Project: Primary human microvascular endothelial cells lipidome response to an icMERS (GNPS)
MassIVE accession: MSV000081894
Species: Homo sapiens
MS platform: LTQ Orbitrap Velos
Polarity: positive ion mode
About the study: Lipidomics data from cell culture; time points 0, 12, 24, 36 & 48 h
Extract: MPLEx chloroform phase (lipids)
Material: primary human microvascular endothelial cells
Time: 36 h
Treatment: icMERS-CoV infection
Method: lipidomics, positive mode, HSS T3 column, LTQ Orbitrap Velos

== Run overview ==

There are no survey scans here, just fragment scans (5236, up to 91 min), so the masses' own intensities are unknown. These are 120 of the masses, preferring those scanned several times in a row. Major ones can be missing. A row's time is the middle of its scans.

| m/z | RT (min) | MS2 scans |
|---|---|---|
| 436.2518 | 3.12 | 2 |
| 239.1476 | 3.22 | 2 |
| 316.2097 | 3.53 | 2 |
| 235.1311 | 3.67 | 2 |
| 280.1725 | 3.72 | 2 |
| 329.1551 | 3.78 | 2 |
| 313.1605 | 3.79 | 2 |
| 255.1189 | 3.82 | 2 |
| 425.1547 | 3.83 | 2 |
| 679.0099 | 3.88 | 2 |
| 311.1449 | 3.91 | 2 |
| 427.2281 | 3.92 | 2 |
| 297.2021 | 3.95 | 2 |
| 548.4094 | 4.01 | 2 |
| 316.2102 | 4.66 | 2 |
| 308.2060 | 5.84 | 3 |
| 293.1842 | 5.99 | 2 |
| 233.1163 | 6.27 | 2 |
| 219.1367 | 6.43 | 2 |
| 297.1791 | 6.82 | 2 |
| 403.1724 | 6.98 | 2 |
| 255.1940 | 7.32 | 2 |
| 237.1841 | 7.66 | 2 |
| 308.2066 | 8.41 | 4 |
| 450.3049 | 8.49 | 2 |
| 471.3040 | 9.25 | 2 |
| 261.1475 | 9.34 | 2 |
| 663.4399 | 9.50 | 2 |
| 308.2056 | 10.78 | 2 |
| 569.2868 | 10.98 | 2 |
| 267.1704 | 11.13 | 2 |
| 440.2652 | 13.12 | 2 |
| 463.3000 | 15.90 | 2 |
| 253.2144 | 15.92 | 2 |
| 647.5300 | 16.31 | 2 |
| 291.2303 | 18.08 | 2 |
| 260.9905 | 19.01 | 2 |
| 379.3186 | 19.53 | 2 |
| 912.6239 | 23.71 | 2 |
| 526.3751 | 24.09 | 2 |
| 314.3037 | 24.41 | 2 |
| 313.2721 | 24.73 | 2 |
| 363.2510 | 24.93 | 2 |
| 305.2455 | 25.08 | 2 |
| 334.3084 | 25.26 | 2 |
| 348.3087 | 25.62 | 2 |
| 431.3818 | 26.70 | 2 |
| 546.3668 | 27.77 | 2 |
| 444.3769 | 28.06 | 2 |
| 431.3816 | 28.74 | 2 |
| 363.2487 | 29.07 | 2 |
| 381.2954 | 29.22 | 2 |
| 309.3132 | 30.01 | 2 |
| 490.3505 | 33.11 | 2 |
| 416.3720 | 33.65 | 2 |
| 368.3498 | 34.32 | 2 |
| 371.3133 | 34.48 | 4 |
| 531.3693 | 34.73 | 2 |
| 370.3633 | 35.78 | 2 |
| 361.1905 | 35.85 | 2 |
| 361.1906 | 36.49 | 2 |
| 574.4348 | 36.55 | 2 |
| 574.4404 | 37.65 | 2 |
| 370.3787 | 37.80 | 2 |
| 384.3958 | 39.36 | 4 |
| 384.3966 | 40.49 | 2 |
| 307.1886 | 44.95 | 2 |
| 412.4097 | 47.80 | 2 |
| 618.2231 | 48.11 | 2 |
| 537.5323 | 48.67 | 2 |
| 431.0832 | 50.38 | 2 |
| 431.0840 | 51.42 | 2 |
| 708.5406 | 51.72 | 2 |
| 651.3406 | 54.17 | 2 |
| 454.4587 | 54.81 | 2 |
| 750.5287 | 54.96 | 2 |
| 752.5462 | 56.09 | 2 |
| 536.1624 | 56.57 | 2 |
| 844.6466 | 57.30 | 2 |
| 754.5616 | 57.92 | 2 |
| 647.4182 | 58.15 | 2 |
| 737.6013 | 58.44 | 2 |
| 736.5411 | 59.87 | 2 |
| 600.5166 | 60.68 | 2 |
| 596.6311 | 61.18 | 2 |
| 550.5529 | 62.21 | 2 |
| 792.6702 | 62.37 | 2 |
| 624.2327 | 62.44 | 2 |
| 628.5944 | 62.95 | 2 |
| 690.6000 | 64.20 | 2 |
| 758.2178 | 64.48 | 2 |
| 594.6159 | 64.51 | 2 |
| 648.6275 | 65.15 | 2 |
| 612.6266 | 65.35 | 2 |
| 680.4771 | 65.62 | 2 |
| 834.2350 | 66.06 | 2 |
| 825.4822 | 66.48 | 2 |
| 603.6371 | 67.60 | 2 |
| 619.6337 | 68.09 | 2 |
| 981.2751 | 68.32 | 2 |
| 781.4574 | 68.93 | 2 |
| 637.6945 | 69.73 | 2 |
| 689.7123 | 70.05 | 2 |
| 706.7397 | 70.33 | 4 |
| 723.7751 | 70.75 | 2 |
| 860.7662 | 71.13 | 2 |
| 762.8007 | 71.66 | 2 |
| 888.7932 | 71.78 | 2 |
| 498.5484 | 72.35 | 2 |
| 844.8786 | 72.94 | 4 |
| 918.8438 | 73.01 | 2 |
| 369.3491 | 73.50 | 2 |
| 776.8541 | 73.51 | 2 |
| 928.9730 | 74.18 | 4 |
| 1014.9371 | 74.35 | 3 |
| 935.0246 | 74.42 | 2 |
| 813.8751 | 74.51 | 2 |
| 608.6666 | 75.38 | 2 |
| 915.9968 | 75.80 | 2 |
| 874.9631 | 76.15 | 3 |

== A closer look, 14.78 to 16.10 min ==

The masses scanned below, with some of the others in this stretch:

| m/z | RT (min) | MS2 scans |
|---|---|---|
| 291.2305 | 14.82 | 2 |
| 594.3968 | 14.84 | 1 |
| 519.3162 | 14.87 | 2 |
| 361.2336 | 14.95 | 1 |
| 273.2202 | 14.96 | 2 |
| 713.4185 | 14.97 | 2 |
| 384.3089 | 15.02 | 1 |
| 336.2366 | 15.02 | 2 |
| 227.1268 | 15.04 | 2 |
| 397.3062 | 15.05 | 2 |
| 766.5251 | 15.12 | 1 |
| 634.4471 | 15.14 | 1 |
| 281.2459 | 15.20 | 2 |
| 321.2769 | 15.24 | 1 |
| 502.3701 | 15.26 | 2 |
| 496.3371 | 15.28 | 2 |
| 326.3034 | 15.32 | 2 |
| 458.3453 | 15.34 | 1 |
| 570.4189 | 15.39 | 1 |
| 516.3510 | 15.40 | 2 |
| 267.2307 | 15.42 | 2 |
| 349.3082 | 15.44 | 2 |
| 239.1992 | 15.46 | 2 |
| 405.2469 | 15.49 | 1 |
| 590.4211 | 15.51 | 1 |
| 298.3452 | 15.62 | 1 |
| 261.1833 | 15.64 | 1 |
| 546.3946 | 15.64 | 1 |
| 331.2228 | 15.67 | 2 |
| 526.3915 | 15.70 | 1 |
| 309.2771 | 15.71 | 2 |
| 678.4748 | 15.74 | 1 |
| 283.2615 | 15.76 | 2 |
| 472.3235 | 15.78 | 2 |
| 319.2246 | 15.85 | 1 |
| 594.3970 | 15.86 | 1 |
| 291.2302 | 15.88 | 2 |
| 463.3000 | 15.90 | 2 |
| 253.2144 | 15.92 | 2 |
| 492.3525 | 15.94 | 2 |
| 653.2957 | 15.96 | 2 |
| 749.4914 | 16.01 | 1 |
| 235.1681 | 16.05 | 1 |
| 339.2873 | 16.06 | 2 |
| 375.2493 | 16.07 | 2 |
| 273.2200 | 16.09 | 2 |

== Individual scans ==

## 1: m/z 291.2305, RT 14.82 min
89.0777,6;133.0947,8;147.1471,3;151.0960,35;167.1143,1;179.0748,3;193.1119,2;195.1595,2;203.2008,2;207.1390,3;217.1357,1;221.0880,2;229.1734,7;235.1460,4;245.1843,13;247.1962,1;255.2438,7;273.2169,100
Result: Tentative composition C19H31O2+.

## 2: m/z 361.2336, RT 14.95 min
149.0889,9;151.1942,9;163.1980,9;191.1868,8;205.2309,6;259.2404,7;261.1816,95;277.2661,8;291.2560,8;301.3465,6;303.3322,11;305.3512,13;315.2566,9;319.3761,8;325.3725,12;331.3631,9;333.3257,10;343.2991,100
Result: The ion is C20H34NaO4+. Another ion of the same compound would help confirm this.

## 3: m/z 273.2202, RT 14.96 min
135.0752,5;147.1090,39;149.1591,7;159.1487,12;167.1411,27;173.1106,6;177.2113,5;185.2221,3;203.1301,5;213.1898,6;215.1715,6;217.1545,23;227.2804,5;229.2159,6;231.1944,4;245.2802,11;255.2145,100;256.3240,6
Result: The ion is C19H29O+. This scan alone may not settle the call. Much of the strong signal is not assigned to this ion.

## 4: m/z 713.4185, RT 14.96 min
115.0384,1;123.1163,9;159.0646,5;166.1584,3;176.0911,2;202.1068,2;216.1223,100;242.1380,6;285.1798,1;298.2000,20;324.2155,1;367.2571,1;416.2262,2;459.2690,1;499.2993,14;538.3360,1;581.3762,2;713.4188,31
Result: Small ions: 123.1163 C9H15+. Ranked ion formulas (unconfirmed): C36H61N2O12+ 0.15. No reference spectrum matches.

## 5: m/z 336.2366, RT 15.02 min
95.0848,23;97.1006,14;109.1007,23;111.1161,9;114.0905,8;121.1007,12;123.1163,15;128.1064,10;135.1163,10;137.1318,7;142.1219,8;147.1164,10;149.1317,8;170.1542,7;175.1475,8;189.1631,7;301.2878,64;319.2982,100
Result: Small ions: 170.1542 C10H20NO+, 149.1317 C11H17+, 147.1164 C11H15+, 137.1318 C10H17+, 135.1163 C10H15+, 123.1163 C9H15+, 121.1007 C9H13+, 111.1161 C8H15+, 109.1007 C8H13+, 97.1006 C7H13+, 95.0848 C7H11+. No formula scored well. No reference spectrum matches.

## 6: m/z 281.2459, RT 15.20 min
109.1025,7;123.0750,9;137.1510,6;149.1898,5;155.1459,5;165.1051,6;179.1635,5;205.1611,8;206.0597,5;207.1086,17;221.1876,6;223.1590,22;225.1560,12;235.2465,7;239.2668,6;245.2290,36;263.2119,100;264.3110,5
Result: The ion is C18H33O2+. This scan alone may not settle the call. Much of the strong signal is not assigned to this ion.

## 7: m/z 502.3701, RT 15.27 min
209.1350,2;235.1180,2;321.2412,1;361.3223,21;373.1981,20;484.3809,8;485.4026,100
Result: The ion is C27H52NO7+. This scan alone may not settle the call. Much of the strong signal is not assigned to this ion.

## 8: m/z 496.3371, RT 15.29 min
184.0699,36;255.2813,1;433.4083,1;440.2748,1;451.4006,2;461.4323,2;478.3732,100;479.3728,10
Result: Tentative composition C24H51NO7P+. Much of the strong signal is not assigned to this ion.

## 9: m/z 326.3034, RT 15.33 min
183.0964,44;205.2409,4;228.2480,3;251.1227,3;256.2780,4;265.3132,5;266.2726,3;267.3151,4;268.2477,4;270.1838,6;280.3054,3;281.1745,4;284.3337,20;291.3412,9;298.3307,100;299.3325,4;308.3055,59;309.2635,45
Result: Tentative composition C20H40NO2+. Much of the strong signal is not assigned to this ion.

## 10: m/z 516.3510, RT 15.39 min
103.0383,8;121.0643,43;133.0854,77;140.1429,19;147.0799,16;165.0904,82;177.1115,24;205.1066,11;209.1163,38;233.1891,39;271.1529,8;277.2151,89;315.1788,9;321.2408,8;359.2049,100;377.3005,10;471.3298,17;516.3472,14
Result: Neutral losses: CH3NO to 471.3298. Ranked ion formulas (unconfirmed): C27H50NO8+ 0.60. Under C27H50NO8+: fragments: 471.3298 C26H47O7+, 359.2049 C18H31O7+, 321.2408 C20H33O3+, 315.1788 C16H27O6+, 277.2151 C18H29O2+, 271.1529 C14H23O5+, 233.1891 C16H25O+, 209.1163 C12H17O3+, 205.1066 C9H17O5+, 165.0904 C10H13O2+, 147.0799 C10H11O+, 121.0643 C8H9O+, 103.0383 C4H7O3+. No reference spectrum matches.

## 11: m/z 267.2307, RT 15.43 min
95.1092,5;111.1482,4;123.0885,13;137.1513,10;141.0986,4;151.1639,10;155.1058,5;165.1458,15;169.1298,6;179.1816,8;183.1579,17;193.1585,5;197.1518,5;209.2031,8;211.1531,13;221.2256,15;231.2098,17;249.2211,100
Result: C17H31O2+; most likely C17H30O2 as [M+H]+. No structure assigned. Estimated probability 0.78.
Assigned peaks:
- 155.1058 C9H15O2+
- 193.1585 C13H21O+
- 197.1518 C12H21O2+
- 221.2256 C16H29+
- 231.2098 C17H27+
- 249.2211 C17H29O+

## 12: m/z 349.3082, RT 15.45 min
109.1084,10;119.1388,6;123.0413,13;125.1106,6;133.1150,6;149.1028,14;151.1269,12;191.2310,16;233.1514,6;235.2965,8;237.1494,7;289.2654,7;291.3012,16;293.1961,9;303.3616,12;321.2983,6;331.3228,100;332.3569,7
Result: The ion is C23H41O2+. This scan alone may not settle the call. Much of the strong signal is not assigned to this ion.

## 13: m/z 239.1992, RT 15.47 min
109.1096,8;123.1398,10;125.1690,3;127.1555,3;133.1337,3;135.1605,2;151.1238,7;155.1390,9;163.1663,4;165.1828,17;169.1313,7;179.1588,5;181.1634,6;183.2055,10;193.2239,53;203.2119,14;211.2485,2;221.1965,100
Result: Tentative composition C15H27O2+. Much of the strong signal is not assigned to this ion.

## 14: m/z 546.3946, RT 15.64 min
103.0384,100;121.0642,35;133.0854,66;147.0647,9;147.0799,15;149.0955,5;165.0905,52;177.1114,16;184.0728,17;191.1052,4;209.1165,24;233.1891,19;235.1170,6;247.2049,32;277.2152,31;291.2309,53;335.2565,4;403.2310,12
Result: Tentatively CCCCCCCCCc1ccc(OCCOCCOCCOCCOCCOCCOCCO)cc1 or a related isomer (C29H52O8, [M+NH4]+). Estimated probability 0.50.
Assigned peaks:
- 103.0384 C4H7O3+
- 121.0642 C8H9O+
- 147.0647 C6H11O4+
- 147.0799 C10H11O+
- 149.0955 C10H13O+
- 165.0905 C10H13O2+
- 191.1052 C12H15O2+
- 209.1165 C12H17O3+
- 233.1891 C16H25O+
- 235.1170 C10H19O6+
- 247.2049 C17H27O+
- 277.2152 C18H29O2+
- 291.2309 C19H31O2+
- 403.2310 C20H35O8+
Ranked candidates for C29H52O8 [M+NH4]+:
- CCCCCCCCCc1ccc(OCCOCCOCCOCCOCCOCCOCCO)cc1, p=0.21
- CCCCCCC(C)(C)c1ccc(OCCOCCOCCOCCOCCOCCOCCO)cc1, p=0.17
- not listed, p=0.62

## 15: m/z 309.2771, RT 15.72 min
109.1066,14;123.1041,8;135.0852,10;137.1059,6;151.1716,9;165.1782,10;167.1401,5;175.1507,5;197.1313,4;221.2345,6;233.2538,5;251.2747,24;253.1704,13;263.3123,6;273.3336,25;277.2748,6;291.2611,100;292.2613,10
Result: Tentative composition C20H37O2+. Much of the strong signal is not assigned to this ion.

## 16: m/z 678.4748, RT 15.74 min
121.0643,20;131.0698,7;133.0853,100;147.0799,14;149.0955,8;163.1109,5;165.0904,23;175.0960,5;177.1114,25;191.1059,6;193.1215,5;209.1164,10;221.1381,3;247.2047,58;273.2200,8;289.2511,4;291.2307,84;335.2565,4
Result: Tentatively CCCCCCCCCc1ccc(OCCOCCOCCOCCOCCOCCOCCOCCOCCOCCO)cc1 or a related isomer (C35H64O11, [M+NH4]+). Estimated probability 0.53. Likely class: Phenol ethers.
Assigned peaks:
- 121.0643 C8H9O+
- 131.0698 C6H11O3+
- 133.0853 C6H13O3+
- 147.0799 C10H11O+
- 149.0955 C10H13O+
- 163.1109 C11H15O+
- 165.0904 C10H13O2+
- 175.0960 C8H15O4+
- 177.1114 C8H17O4+
- 191.1059 C12H15O2+
- 193.1215 C12H17O2+
- 209.1164 C12H17O3+
- 247.2047 C17H27O+
- 273.2200 C19H29O+
- 289.2511 C20H33O+
- 291.2307 C19H31O2+
- 335.2565 C21H35O3+
Ranked candidates for C35H64O11 [M+NH4]+:
- CCCCCCCCCc1ccc(OCCOCCOCCOCCOCCOCCOCCOCCOCCOCCO)cc1, p=0.28
- CC(C)CC(C)CC(C)c1ccc(OCCOCCOCCOCCOCCOCCOCCOCCOCCOCCO)cc1, p=0.06
- CCC(C)CCC(CC)c1ccc(OCCOCCOCCOCCOCCOCCOCCOCCOCCOCCO)cc1, p=0.06
- CCCCCCC(C)(C)c1ccc(OCCOCCOCCOCCOCCOCCOCCOCCOCCOCCO)cc1, p=0.04
- CC(C)CCCCCCc1ccc(OCCOCCOCCOCCOCCOCCOCCOCCOCCOCCO)cc1, p=0.03
- not listed, p=0.53

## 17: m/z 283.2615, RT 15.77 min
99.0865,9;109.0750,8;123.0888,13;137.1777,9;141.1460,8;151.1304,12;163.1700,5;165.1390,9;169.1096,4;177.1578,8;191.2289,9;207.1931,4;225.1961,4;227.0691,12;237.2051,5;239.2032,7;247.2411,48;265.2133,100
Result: C18H35O2+; most likely C18H34O2 as [M+H]+. No structure assigned. Much of the strong signal is not assigned to this ion.

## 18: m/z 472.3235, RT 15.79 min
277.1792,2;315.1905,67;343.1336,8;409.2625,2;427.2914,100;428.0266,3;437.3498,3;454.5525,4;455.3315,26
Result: Tentative composition C25H46NO7+. Estimated probability 0.51.
Assigned peaks:
- 427.2914 C23H41NO6+•
Ranked candidates for C25H42O7 [M+NH4]+:
- CCCCC(O)C1CCC(C2CCC(C(O)CCCCC(O)CC3=CC(C)OC3=O)O2)O1, p=0.13
- not listed, p=0.87

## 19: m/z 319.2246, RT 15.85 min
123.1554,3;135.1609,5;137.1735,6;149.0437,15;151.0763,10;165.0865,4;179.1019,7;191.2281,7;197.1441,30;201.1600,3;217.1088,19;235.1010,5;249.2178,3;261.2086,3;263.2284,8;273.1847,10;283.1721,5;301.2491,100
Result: Tentative composition C20H31O3+. Much of the strong signal is not assigned to this ion.

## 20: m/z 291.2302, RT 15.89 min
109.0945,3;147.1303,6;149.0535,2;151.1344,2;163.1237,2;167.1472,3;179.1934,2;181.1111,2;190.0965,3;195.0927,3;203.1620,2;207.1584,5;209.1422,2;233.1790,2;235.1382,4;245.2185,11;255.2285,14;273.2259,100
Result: Tentative composition C19H31O2+. Much of the strong signal is not assigned to this ion.

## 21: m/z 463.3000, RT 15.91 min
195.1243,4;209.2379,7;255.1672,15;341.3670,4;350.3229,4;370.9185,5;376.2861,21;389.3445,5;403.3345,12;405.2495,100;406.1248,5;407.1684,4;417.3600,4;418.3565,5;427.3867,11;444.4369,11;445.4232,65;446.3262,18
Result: Tentative composition C25H44NaO6+. Another ion of the same compound would help confirm this. Much of the strong signal is not assigned to this ion.

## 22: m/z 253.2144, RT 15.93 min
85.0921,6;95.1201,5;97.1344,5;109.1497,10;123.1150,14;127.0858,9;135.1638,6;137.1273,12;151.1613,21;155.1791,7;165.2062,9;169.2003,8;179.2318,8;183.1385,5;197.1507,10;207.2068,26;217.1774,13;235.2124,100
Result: The ion is C16H29O2+. This scan alone may not settle the call. Much of the strong signal is not assigned to this ion.

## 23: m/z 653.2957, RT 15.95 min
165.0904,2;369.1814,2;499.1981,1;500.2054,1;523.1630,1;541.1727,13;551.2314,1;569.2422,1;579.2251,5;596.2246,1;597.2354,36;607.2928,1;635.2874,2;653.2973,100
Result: Neutral losses: C4H8 to 597.2354. Ranked ion formulas (unconfirmed): C40H42N2NaO5+ 0.58; C42H41N2O5+ 0.10. If right, neutral C40H42N2O5, [M+Na]+. Under C40H42N2NaO5+: peaks explained: 635.2874 C40H40N2NaO4+, 597.2354 C36H34N2NaO5+, 579.2251 C36H32N2NaO4+, 551.2314 C37H31N2O3+, 541.1727 C32H26N2NaO5+, 165.0904 C10H13O2+. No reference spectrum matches.

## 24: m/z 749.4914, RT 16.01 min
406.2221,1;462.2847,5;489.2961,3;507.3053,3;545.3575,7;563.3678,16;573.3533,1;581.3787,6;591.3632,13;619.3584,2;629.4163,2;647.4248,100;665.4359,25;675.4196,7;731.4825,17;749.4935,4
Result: Neutral losses: H2O to 731.4825. Ranked ion formulas (unconfirmed): C41H69N2O10+ 0.40. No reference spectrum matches.

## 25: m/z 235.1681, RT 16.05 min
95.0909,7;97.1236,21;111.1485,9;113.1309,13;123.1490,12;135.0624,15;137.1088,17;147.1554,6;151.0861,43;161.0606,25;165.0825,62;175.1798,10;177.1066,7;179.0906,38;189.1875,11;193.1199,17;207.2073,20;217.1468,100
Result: Tentative composition C15H23O2+. This scan alone may not settle the call. Much of the strong signal is not assigned to this ion.

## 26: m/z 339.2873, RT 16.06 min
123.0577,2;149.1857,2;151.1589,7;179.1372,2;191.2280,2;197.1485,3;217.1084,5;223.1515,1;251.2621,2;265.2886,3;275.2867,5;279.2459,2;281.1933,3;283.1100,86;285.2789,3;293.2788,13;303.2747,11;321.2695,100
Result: The ion is C21H39O3+. This scan alone may not settle the call. Much of the strong signal is not assigned to this ion.

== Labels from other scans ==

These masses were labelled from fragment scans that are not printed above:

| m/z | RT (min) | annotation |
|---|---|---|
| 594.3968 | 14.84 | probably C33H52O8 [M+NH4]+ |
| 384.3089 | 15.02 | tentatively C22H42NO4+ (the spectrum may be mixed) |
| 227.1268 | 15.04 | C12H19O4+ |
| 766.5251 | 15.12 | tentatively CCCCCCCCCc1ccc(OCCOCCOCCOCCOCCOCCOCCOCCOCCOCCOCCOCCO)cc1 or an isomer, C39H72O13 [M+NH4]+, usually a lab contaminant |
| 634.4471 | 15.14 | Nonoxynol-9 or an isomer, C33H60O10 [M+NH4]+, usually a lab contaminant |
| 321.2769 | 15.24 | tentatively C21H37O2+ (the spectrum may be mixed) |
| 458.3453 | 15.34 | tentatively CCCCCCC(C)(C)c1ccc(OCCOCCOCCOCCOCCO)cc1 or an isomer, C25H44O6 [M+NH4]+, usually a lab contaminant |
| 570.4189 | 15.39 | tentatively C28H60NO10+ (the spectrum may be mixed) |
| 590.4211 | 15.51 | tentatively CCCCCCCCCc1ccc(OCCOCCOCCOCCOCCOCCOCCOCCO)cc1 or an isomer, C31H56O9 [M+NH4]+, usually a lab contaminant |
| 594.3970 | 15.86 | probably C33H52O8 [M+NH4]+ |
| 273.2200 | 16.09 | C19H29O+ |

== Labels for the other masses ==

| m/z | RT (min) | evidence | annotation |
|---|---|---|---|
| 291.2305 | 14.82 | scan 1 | tentatively C19H31O2+ |
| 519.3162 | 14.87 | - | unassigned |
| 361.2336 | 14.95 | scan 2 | probably C20H34NaO4+ |
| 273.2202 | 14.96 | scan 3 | probably C19H29O+ (the spectrum may be mixed) |
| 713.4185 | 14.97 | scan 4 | unassigned |
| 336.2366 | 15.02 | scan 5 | unassigned |
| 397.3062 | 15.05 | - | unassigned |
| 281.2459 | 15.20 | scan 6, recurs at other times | probably C18H33O2+ (the spectrum may be mixed) (perhaps background, or a peak's tail) |
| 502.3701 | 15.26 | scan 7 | probably C27H52NO7+ (the spectrum may be mixed), in a PEG-type series, so probably a contaminant |
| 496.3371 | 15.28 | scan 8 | tentatively C24H51NO7P+ (the spectrum may be mixed) |
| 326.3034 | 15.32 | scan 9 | tentatively C20H40NO2+ (the spectrum may be mixed) |
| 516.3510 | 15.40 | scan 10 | unassigned |
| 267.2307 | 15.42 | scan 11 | probably C17H30O2 [M+H]+ |
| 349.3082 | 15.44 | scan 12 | probably C23H41O2+ (the spectrum may be mixed) |
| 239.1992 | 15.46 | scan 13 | tentatively C15H27O2+ (the spectrum may be mixed) |
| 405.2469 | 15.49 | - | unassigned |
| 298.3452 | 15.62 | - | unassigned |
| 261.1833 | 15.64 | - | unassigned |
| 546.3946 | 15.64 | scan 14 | tentatively CCCCCCCCCc1ccc(OCCOCCOCCOCCOCCOCCOCCO)cc1 or an isomer, C29H52O8 [M+NH4]+, usually a lab contaminant |
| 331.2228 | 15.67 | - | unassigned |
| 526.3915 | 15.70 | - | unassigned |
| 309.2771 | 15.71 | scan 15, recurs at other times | tentatively C20H37O2+ (the spectrum may be mixed) (perhaps background, or a peak's tail) |
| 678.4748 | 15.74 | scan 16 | tentatively CCCCCCCCCc1ccc(OCCOCCOCCOCCOCCOCCOCCOCCOCCOCCO)cc1 or an isomer, C35H64O11 [M+NH4]+, usually a lab contaminant |
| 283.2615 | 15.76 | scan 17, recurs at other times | probably C18H34O2 [M+H]+ (the spectrum may be mixed) (perhaps background, or a peak's tail) |
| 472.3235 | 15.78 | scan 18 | tentatively C25H46NO7+ |
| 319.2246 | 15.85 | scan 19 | tentatively C20H31O3+ (the spectrum may be mixed) |
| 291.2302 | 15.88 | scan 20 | tentatively C19H31O2+ (the spectrum may be mixed) |
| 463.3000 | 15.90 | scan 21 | tentatively C25H44NaO6+ (the spectrum may be mixed) |
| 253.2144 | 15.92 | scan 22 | probably C16H29O2+ (the spectrum may be mixed) |
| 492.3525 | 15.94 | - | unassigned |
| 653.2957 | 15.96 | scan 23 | unassigned |
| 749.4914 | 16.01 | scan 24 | unassigned |
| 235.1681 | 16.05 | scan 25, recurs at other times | tentatively C15H23O2+ (the spectrum may be mixed) (perhaps background, or a peak's tail) |
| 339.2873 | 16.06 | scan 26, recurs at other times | probably C21H39O3+ (the spectrum may be mixed) (perhaps background, or a peak's tail) |
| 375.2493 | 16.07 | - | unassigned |